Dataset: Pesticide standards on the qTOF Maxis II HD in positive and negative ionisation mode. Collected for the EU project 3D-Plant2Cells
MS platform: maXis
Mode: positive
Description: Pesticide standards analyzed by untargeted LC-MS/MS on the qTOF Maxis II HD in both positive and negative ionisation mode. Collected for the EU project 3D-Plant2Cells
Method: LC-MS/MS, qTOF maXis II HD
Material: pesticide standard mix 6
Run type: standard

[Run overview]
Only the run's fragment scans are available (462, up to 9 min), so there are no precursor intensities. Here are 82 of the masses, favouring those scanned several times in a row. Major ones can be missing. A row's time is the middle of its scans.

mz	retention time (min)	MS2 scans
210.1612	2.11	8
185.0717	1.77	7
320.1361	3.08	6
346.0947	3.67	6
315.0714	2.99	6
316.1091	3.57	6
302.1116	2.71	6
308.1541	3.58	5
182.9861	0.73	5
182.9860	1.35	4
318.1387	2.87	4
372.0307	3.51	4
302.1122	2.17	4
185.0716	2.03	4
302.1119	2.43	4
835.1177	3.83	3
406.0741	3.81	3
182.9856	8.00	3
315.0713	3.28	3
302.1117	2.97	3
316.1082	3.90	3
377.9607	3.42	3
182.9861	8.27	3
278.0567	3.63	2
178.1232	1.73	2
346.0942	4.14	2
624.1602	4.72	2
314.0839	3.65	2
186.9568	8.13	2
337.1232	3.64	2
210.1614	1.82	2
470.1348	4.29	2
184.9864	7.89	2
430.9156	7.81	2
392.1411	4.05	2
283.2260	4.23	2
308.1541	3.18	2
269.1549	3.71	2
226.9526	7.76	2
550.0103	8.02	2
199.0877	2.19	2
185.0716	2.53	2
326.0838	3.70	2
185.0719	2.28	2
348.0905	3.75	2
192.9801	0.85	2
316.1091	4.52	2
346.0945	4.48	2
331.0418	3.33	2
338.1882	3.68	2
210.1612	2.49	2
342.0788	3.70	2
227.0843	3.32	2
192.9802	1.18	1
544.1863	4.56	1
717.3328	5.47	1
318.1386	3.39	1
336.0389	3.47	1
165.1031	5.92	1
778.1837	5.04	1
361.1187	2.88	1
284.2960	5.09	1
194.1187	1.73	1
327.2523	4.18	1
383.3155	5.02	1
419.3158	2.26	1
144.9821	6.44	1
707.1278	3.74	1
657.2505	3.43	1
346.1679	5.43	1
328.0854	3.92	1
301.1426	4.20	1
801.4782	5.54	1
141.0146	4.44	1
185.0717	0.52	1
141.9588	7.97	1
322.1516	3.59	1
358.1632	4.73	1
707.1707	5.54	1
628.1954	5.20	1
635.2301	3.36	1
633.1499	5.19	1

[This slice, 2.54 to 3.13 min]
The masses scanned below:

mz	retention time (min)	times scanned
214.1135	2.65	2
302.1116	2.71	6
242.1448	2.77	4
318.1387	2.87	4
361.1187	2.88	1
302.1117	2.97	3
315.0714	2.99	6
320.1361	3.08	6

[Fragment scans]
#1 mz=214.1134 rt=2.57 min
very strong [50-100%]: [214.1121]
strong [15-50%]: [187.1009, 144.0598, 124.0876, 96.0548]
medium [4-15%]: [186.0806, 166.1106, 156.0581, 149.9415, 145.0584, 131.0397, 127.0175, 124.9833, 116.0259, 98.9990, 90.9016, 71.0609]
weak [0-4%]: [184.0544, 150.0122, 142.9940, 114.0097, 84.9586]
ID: C8H15N5S, seen as [M+H]+; assigned to Simetryn, CCNc1nc(NCC)nc(SC)n1. A better scan would help confirm this. Estimated probability 0.93.
Peak formulas, by exact mass:
  214.1121 C8H16N5S+ precursor
  187.1009 C7H15N4S+ loss of HCN
  186.0806 C6H12N5S+ loss of C2H4
  144.0598 C5H10N3S+ loss of C3H6N2
  124.0876 C6H10N3+ loss of C2H6N2S
  71.0609 C3H7N2+
Candidates for C8H15N5S [M+H]+, with the chance of each:
  Simetryn, CCNc1nc(NCC)nc(SC)n1: 93%
  not listed: 7%

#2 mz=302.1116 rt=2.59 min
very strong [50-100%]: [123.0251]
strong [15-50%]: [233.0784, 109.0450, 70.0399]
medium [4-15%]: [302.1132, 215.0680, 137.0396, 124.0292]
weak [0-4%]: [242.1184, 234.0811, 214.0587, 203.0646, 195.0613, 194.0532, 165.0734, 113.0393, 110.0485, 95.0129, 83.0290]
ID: Formula C16H13F2N3O, ion [M+H]+. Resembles flutriafol (OC(Cn1cncn1)(c1ccc(F)cc1)c1ccccc1F) but not peak for peak; possibly an isomer.
Peak formulas, by exact mass:
  302.1132 C16H14F2N3O+ precursor
  233.0784 C14H11F2O+ loss of C2H3N3
  215.0680 C14H9F2+ loss of C2H5N3O
  123.0251 C7H4FO+
  109.0450 C7H6F+

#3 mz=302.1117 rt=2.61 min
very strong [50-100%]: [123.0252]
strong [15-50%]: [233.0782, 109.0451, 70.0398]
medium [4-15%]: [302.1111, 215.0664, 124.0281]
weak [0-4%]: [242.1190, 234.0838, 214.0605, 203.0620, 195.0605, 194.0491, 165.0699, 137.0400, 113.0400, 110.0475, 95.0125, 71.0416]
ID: C16H13F2N3O, seen as [M+H]+; assigned to flutriafol, OC(Cn1cncn1)(c1ccc(F)cc1)c1ccccc1F. Estimated probability 1.00. Class: Benzene and substituted derivatives.
Peak formulas, by exact mass:
  302.1111 C16H14F2N3O+ precursor
  233.0782 C14H11F2O+ (piece *CC(O)(c1ccc(F)cc1)c1ccccc1F)
  215.0664 C14H9F2+ loss of C2H5N3O
  123.0252 C7H4FO+
  109.0451 C7H6F+ fluorobenzyl
Candidates for C16H13F2N3O [M+H]+, with the chance of each:
  flutriafol, OC(Cn1cncn1)(c1ccc(F)cc1)c1ccccc1F: 100%
  not listed: 0%

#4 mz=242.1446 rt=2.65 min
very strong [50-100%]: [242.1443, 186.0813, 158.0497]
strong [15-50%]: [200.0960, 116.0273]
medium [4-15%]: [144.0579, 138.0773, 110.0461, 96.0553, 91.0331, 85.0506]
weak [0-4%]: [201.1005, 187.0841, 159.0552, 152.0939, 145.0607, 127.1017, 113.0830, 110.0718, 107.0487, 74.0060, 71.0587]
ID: Tentatively Terbutryn, CCNc1nc(NC(C)(C)C)nc(SC)n1 (C10H19N5S, [M+H]+). Estimated probability 0.69.
Peak formulas, by exact mass:
  242.1443 C10H20N5S+ precursor
  200.0960 C7H14N5S+ loss of C3H6
  186.0813 C6H12N5S+ loss of C4H8
  138.0773 C5H8N5+
  116.0273 C3H6N3S+
  96.0553 C4H6N3+
  91.0331 C2H7N2S+
Candidates for C10H19N5S [M+H]+, with the chance of each:
  Terbutryn, CCNc1nc(NC(C)(C)C)nc(SC)n1: 69%
  Prometryn, CSc1nc(NC(C)C)nc(NC(C)C)n1: 19%
  not listed: 12%

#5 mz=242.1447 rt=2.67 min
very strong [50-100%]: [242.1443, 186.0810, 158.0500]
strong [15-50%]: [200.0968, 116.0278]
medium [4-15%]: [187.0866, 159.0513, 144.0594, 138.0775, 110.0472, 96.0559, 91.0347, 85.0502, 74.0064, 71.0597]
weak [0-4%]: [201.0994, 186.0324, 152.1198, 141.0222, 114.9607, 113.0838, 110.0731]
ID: Tentatively Terbutryn, CCNc1nc(NC(C)(C)C)nc(SC)n1 (C10H19N5S, [M+H]+). Estimated probability 0.69.
Peak formulas, by exact mass:
  242.1443 C10H20N5S+ precursor
  200.0968 C7H14N5S+ loss of C3H6
  186.0810 C6H12N5S+ loss of C4H8
  144.0594 C5H10N3S+ loss of C5H10N2
  138.0775 C5H8N5+
  116.0278 C3H6N3S+
  96.0559 C4H6N3+
  74.0064 C2H4NS+
  71.0597 C3H7N2+
Candidates for C10H19N5S [M+H]+, with the chance of each:
  Terbutryn, CCNc1nc(NC(C)(C)C)nc(SC)n1: 69%
  Prometryn, CSc1nc(NC(C)C)nc(NC(C)C)n1: 19%
  not listed: 12%

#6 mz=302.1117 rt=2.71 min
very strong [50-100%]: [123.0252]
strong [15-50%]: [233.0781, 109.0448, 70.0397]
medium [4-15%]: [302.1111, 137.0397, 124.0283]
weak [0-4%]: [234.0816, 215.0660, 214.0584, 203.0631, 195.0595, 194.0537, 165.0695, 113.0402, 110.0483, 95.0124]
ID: C16H13F2N3O, seen as [M+H]+; assigned to flutriafol, OC(Cn1cncn1)(c1ccc(F)cc1)c1ccccc1F. Estimated probability 1.00.
Peak formulas, by exact mass:
  302.1111 C16H14F2N3O+ precursor
  233.0781 C14H11F2O+ (piece *CC(O)(c1ccc(F)cc1)c1ccccc1F)
  123.0252 C7H4FO+
  109.0448 C7H6F+ fluorobenzyl
Candidates for C16H13F2N3O [M+H]+, with the chance of each:
  flutriafol, OC(Cn1cncn1)(c1ccc(F)cc1)c1ccccc1F: 100%
  not listed: 0%

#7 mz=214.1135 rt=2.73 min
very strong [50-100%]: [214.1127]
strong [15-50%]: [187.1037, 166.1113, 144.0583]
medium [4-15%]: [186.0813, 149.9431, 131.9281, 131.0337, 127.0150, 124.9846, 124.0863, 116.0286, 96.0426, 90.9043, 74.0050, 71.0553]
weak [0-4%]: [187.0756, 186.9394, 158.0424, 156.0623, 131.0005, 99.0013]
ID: Ion formula C8H16N5S+; adduct and structure open.

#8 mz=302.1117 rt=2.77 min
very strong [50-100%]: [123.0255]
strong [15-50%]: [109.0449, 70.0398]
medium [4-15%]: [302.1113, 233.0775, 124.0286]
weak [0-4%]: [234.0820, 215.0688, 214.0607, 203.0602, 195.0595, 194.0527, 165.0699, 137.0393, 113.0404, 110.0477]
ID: C16H13F2N3O, seen as [M+H]+; assigned to flutriafol, OC(Cn1cncn1)(c1ccc(F)cc1)c1ccccc1F.

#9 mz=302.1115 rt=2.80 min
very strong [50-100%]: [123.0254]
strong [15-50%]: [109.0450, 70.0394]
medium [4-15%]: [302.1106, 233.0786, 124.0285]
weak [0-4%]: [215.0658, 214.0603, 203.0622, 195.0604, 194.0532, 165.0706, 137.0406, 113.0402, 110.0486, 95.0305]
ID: Level 2: flutriafol | C16H13F2N3O | [M+H]+ | OC(Cn1cncn1)(c1ccc(F)cc1)c1ccccc1F.
Peak formulas, by exact mass:
  302.1106 C16H14F2N3O+ precursor
  233.0786 C14H11F2O+ (piece *CC(O)(c1ccc(F)cc1)c1ccccc1F)
  195.0604 C14H8F+
  194.0532 C9H6F2N3+
  137.0406 C8H6FO+
  109.0450 C7H6F+ fluorobenzyl
  95.0305 C3H5F2O+

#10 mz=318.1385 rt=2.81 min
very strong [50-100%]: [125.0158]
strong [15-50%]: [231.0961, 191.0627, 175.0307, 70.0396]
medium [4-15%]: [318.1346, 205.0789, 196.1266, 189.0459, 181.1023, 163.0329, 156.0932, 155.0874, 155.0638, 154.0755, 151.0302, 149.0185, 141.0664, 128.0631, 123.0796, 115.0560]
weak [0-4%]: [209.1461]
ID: C17H20ClN3O, [M+H]+: Triticonazole or an isomer (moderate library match). CC1(C)CCC(=Cc2ccc(Cl)cc2)C1(O)Cn1cncn1.
Peak formulas, by exact mass:
  318.1346 C17H21ClN3O+ precursor
  191.0627 C12H12Cl+
  181.1023 C14H13+
  175.0307 C11H8Cl+
  156.0932 C12H12+•
  154.0755 C4H13ClN3O+
  125.0158 C7H6Cl+

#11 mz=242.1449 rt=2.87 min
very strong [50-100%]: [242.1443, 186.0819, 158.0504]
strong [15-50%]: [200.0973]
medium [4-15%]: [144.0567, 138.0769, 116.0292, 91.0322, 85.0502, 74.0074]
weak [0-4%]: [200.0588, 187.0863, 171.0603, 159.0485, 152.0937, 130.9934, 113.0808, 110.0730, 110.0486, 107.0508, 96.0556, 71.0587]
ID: Tentatively Terbutryn, CCNc1nc(NC(C)(C)C)nc(SC)n1 (C10H19N5S, [M+H]+). Estimated probability 0.69.
Peak formulas, by exact mass:
  242.1443 C10H20N5S+ precursor
  200.0973 C7H14N5S+ loss of C3H6
  186.0819 C6H12N5S+ loss of C4H8
  138.0769 C5H8N5+
  91.0322 C2H7N2S+
Candidates for C10H19N5S [M+H]+, with the chance of each:
  Terbutryn, CCNc1nc(NC(C)(C)C)nc(SC)n1: 69%
  Prometryn, CSc1nc(NC(C)C)nc(NC(C)C)n1: 19%
  not listed: 12%

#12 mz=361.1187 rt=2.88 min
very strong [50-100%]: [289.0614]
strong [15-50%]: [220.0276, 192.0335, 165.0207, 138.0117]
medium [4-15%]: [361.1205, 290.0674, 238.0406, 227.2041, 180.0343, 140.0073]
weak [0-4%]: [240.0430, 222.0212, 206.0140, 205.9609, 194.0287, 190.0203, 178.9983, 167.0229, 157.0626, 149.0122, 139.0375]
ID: C16H18ClN6O2+; most likely C16H17ClN6O2 as [M+H]+. No structure assigned. Estimated probability 0.76. Class: Azoles.
Peak formulas, by exact mass:
  361.1205 C16H18ClN6O2+ precursor
  289.0614 C12H10ClN6O+ loss of C4H8O
  220.0276 C10H7ClN3O+
  192.0335 C9H7ClN3+
  138.0117 C7H5ClN+
Candidates for C16H17ClN6O2 [M+H]+, with the chance of each:
  CCC1COC(Cn2cncn2)(c2ccc(-n3cncn3)cc2Cl)O1: 44%
  not listed: 56%

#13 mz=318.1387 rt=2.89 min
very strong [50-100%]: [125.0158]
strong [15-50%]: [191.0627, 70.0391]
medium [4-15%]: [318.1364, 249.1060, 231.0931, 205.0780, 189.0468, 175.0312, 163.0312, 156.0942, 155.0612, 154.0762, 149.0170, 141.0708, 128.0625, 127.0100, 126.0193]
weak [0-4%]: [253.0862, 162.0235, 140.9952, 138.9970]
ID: Level 3: C17H20ClN3O | [M+H]+ | Triticonazole or isomer | n1cncn1CC1(O)C(=Cc2ccc(Cl)cc2)CCC1(C)C.
Peak formulas, by exact mass:
  318.1364 C17H21ClN3O+ precursor
  231.0931 C15H16Cl+ loss of C2H5N3O
  191.0627 C12H12Cl+
  189.0468 C12H10Cl+
  175.0312 C11H8Cl+
  163.0312 C10H8Cl+
  156.0942 C12H12+•
  155.0612 C10H7N2+
  141.0708 C11H9+
  125.0158 C7H6Cl+

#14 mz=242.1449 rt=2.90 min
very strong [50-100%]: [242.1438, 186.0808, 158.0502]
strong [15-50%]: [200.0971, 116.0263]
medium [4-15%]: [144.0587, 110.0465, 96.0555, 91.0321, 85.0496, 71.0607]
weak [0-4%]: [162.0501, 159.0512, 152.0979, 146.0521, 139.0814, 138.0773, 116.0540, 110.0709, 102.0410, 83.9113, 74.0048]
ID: Tentatively Terbutryn, CCNc1nc(NC(C)(C)C)nc(SC)n1 (C10H19N5S, [M+H]+). Estimated probability 0.69.
Peak formulas, by exact mass:
  242.1438 C10H20N5S+ precursor
  200.0971 C7H14N5S+ loss of C3H6
  186.0808 C6H12N5S+ loss of C4H8
  144.0587 C5H10N3S+ loss of C5H10N2
  96.0555 C4H6N3+
  91.0321 C2H7N2S+
  71.0607 C3H7N2+
Candidates for C10H19N5S [M+H]+, with the chance of each:
  Terbutryn, CCNc1nc(NC(C)(C)C)nc(SC)n1: 69%
  Prometryn, CSc1nc(NC(C)C)nc(NC(C)C)n1: 19%
  not listed: 12%

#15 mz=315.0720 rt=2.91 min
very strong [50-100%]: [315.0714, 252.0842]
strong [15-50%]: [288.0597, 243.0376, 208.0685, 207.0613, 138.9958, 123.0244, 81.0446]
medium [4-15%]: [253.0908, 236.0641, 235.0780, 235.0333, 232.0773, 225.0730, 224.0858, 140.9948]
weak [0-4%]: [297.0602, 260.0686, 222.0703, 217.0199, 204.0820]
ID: Likely Nuarimol, OC(c1ccc(F)cc1)(c1cncnc1)c1ccccc1Cl (C17H12ClFN2O, [M+H]+). Estimated probability 0.86.
Peak formulas, by exact mass:
  315.0714 C17H13ClFN2O+ precursor
  297.0602 C17H11ClFN2+ loss of H2O
  288.0597 C16H12ClFNO+ loss of HCN
  253.0908 C16H12FNO+•
  243.0376 C15H9ClF+ loss of C2H4N2O
  235.0333 C13H9ClFO+ (piece *C(O)(c1ccc(F)cc1)c1ccccc1Cl)
  232.0773 C16H10NO+ loss of CH3ClFN
  208.0685 C15H9F+•
  207.0613 C15H8F+
  138.9958 C7H4ClO+
  123.0244 C7H4FO+
  81.0446 C4H5N2+ (piece *c1cncnc1)
Candidates for C17H12ClFN2O [M+H]+, with the chance of each:
  Nuarimol, OC(c1ccc(F)cc1)(c1cncnc1)c1ccccc1Cl: 86%
  not listed: 14%

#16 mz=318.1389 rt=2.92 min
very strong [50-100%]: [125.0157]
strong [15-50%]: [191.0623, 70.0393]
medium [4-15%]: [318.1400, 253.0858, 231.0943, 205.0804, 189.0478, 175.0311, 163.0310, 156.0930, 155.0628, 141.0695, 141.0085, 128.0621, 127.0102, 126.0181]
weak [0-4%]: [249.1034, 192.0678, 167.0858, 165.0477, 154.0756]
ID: Formula C17H20ClN3O, ion [M+H]+. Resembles Triticonazole (CC1(C)CCC(=Cc2ccc(Cl)cc2)C1(O)Cn1cncn1) but not peak for peak; possibly an isomer.
Peak formulas, by exact mass:
  318.1400 C17H21ClN3O+ precursor
  231.0943 C15H16Cl+ loss of C2H5N3O
  191.0623 C12H12Cl+
  189.0478 C12H10Cl+
  175.0311 C11H8Cl+
  163.0310 C10H8Cl+
  156.0930 C12H12+•
  155.0628 C9H12Cl+
  154.0756 C4H13ClN3O+
  141.0695 C11H9+
  125.0157 C7H6Cl+

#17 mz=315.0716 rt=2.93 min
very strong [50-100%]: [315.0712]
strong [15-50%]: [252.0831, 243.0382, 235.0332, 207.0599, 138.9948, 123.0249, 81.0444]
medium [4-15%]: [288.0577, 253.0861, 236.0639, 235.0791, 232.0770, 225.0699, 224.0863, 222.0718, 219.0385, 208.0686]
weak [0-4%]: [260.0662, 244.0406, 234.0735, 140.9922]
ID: [M+H]+ of Nuarimol (C17H12ClFN2O); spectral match. OC(c1ccc(F)cc1)(c1cncnc1)c1ccccc1Cl Isomers are not excluded.
Peak formulas, by exact mass:
  315.0712 C17H13ClFN2O+ precursor
  252.0831 C16H11FNO+ loss of CH2ClN
  243.0382 C15H9ClF+ loss of C2H4N2O
  235.0791 C16H10FN+•
  235.0332 C13H9ClFO+ (piece *C(O)(c1ccc(F)cc1)c1ccccc1Cl)
  232.0770 C16H10NO+ loss of CH3ClFN
  222.0718 C15H9FN+ loss of C2H4ClNO
  219.0385 C13H9ClF+ loss of C4H4N2O
  208.0686 C15H9F+•
  138.9948 C7H4ClO+
  123.0249 C7H4FO+
  81.0444 C4H5N2+ (piece *c1cncnc1)

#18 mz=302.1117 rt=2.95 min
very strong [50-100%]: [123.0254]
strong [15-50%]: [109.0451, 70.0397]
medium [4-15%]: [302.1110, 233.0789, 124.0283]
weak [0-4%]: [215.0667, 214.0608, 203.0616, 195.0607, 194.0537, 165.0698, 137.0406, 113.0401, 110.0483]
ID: [M+H]+, C16H13F2N3O, Fc1ccccc1C(O)(Cn1cncn1)c1ccc(F)cc1, flutriafol [level 2] No standard was run, so an isomer is possible.
Peak formulas, by exact mass:
  302.1110 C16H14F2N3O+ precursor
  233.0789 C14H11F2O+ (piece *CC(O)(c1ccc(F)cc1)c1ccccc1F)
  215.0667 C14H9F2+ loss of C2H5N3O
  195.0607 C14H8F+
  194.0537 C9H6F2N3+
  165.0698 C13H9+
  137.0406 C8H6FO+
  123.0254 C7H4FO+
  109.0451 C7H6F+ fluorobenzyl

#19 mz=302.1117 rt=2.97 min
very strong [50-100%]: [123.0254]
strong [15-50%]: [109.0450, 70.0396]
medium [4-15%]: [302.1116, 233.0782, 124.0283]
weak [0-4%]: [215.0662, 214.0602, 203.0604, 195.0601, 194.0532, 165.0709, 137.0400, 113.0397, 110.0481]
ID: [M+H]+ of flutriafol (C16H13F2N3O); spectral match. OC(Cn1cncn1)(c1ccc(F)cc1)c1ccccc1F Regioisomers cannot be ruled out by MS2.
Peak formulas, by exact mass:
  302.1116 C16H14F2N3O+ precursor
  233.0782 C14H11F2O+ (piece *CC(O)(c1ccc(F)cc1)c1ccccc1F)
  195.0601 C14H8F+
  194.0532 C9H6F2N3+
  137.0400 C8H6FO+
  123.0254 C7H4FO+
  109.0450 C7H6F+ fluorobenzyl

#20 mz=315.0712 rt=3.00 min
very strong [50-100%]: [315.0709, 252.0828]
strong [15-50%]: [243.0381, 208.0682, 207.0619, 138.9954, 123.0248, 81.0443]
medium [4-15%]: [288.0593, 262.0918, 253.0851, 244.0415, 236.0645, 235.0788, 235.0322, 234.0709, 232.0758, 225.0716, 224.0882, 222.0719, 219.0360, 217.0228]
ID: [M+H]+, C17H12ClFN2O, OC(c1ccc(F)cc1)(c1cncnc1)c1ccccc1Cl, Nuarimol [level 2] No standard was run, so an isomer is possible.
Peak formulas, by exact mass:
  315.0709 C17H13ClFN2O+ precursor
  288.0593 C16H12ClFNO+ loss of HCN
  252.0828 C16H11FNO+ loss of CH2ClN
  243.0381 C15H9ClF+ loss of C2H4N2O
  235.0788 C16H10FN+•
  232.0758 C16H10NO+ loss of CH3ClFN
  225.0716 C15H10FO+ loss of C2H3ClN2
  224.0882 C15H11FN+ loss of C2H2ClNO
  222.0719 C15H9FN+ loss of C2H4ClNO
  217.0228 C13H7ClF+ loss of C4H6N2O
  208.0682 C15H9F+•
  207.0619 C15H8F+
  138.9954 C7H4ClO+
  123.0248 C7H4FO+
  81.0443 C4H5N2+ (piece *c1cncnc1)

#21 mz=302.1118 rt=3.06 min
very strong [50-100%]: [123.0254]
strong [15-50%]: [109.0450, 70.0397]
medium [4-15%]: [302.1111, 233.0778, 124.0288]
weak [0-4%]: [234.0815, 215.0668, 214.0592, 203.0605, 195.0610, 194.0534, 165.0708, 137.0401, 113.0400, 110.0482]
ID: Level 2: flutriafol | C16H13F2N3O | [M+H]+ | OC(Cn1cncn1)(c1ccc(F)cc1)c1ccccc1F.
Peak formulas, by exact mass:
  302.1111 C16H14F2N3O+ precursor
  233.0778 C14H11F2O+ (piece *CC(O)(c1ccc(F)cc1)c1ccccc1F)
  215.0668 C14H9F2+ loss of C2H5N3O
  195.0610 C14H8F+
  194.0534 C9H6F2N3+
  137.0401 C8H6FO+
  123.0254 C7H4FO+
  109.0450 C7H6F+ fluorobenzyl

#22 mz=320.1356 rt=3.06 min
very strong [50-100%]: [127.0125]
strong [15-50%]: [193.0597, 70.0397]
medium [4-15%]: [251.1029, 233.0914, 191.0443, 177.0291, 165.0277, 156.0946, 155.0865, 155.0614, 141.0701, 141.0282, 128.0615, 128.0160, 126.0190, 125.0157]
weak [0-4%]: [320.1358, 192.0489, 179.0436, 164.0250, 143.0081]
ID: Small ions: 155.0614 C10H7N2+, 126.0190 C5H4NO3+, 70.0397 C2H4N3+. No formula scored well. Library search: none.

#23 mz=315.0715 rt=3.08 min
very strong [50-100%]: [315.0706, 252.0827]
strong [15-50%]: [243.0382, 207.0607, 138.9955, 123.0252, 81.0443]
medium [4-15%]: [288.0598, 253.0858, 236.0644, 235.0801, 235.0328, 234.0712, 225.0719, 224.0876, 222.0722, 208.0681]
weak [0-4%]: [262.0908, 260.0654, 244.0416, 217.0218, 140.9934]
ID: Nuarimol, C17H12ClFN2O, [M+H]+, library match (level 2). SMILES OC(c1ccc(F)cc1)(c1cncnc1)c1ccccc1Cl.
Peak formulas, by exact mass:
  315.0706 C17H13ClFN2O+ precursor
  288.0598 C16H12ClFNO+ loss of HCN
  260.0654 C15H12ClFN+ loss of C2HNO
  252.0827 C16H11FNO+ loss of CH2ClN
  243.0382 C15H9ClF+ loss of C2H4N2O
  235.0328 C13H9ClFO+ (piece *C(O)(c1ccc(F)cc1)c1ccccc1Cl)
  234.0712 C16H9FN+ loss of CH4ClNO
  225.0719 C15H10FO+ loss of C2H3ClN2
  224.0876 C15H11FN+ loss of C2H2ClNO
  222.0722 C15H9FN+ loss of C2H4ClNO
  217.0218 C13H7ClF+ loss of C4H6N2O
  208.0681 C15H9F+•
  207.0607 C15H8F+
  138.9955 C7H4ClO+
  123.0252 C7H4FO+
  81.0443 C4H5N2+ (piece *c1cncnc1)

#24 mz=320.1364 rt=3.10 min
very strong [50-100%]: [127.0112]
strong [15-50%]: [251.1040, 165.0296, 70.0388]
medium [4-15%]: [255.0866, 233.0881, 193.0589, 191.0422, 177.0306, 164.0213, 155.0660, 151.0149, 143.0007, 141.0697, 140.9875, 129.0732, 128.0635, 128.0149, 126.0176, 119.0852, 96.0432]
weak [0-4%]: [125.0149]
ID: Small ions: 141.0697 C11H9+, 119.0852 C9H11+. No formula scored well. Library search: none.

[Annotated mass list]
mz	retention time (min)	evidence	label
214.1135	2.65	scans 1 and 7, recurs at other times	likely Simetryn, C8H15N5S [M+H]+ (perhaps background, or a peak's tail)
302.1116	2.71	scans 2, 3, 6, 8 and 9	flutriafol, C16H13F2N3O [M+H]+
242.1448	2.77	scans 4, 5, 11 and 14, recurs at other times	tentatively Terbutryn, C10H19N5S [M+H]+ (perhaps background, or a peak's tail)
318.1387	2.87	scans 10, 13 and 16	tentatively Triticonazole or an isomer, C17H20ClN3O [M+H]+
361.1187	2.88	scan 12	probably C16H17ClN6O2 [M+H]+
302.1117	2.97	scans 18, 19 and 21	putatively flutriafol, C16H13F2N3O [M+H]+
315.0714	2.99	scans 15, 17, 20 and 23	likely Nuarimol, C17H12ClFN2O [M+H]+
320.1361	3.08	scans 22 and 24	unknown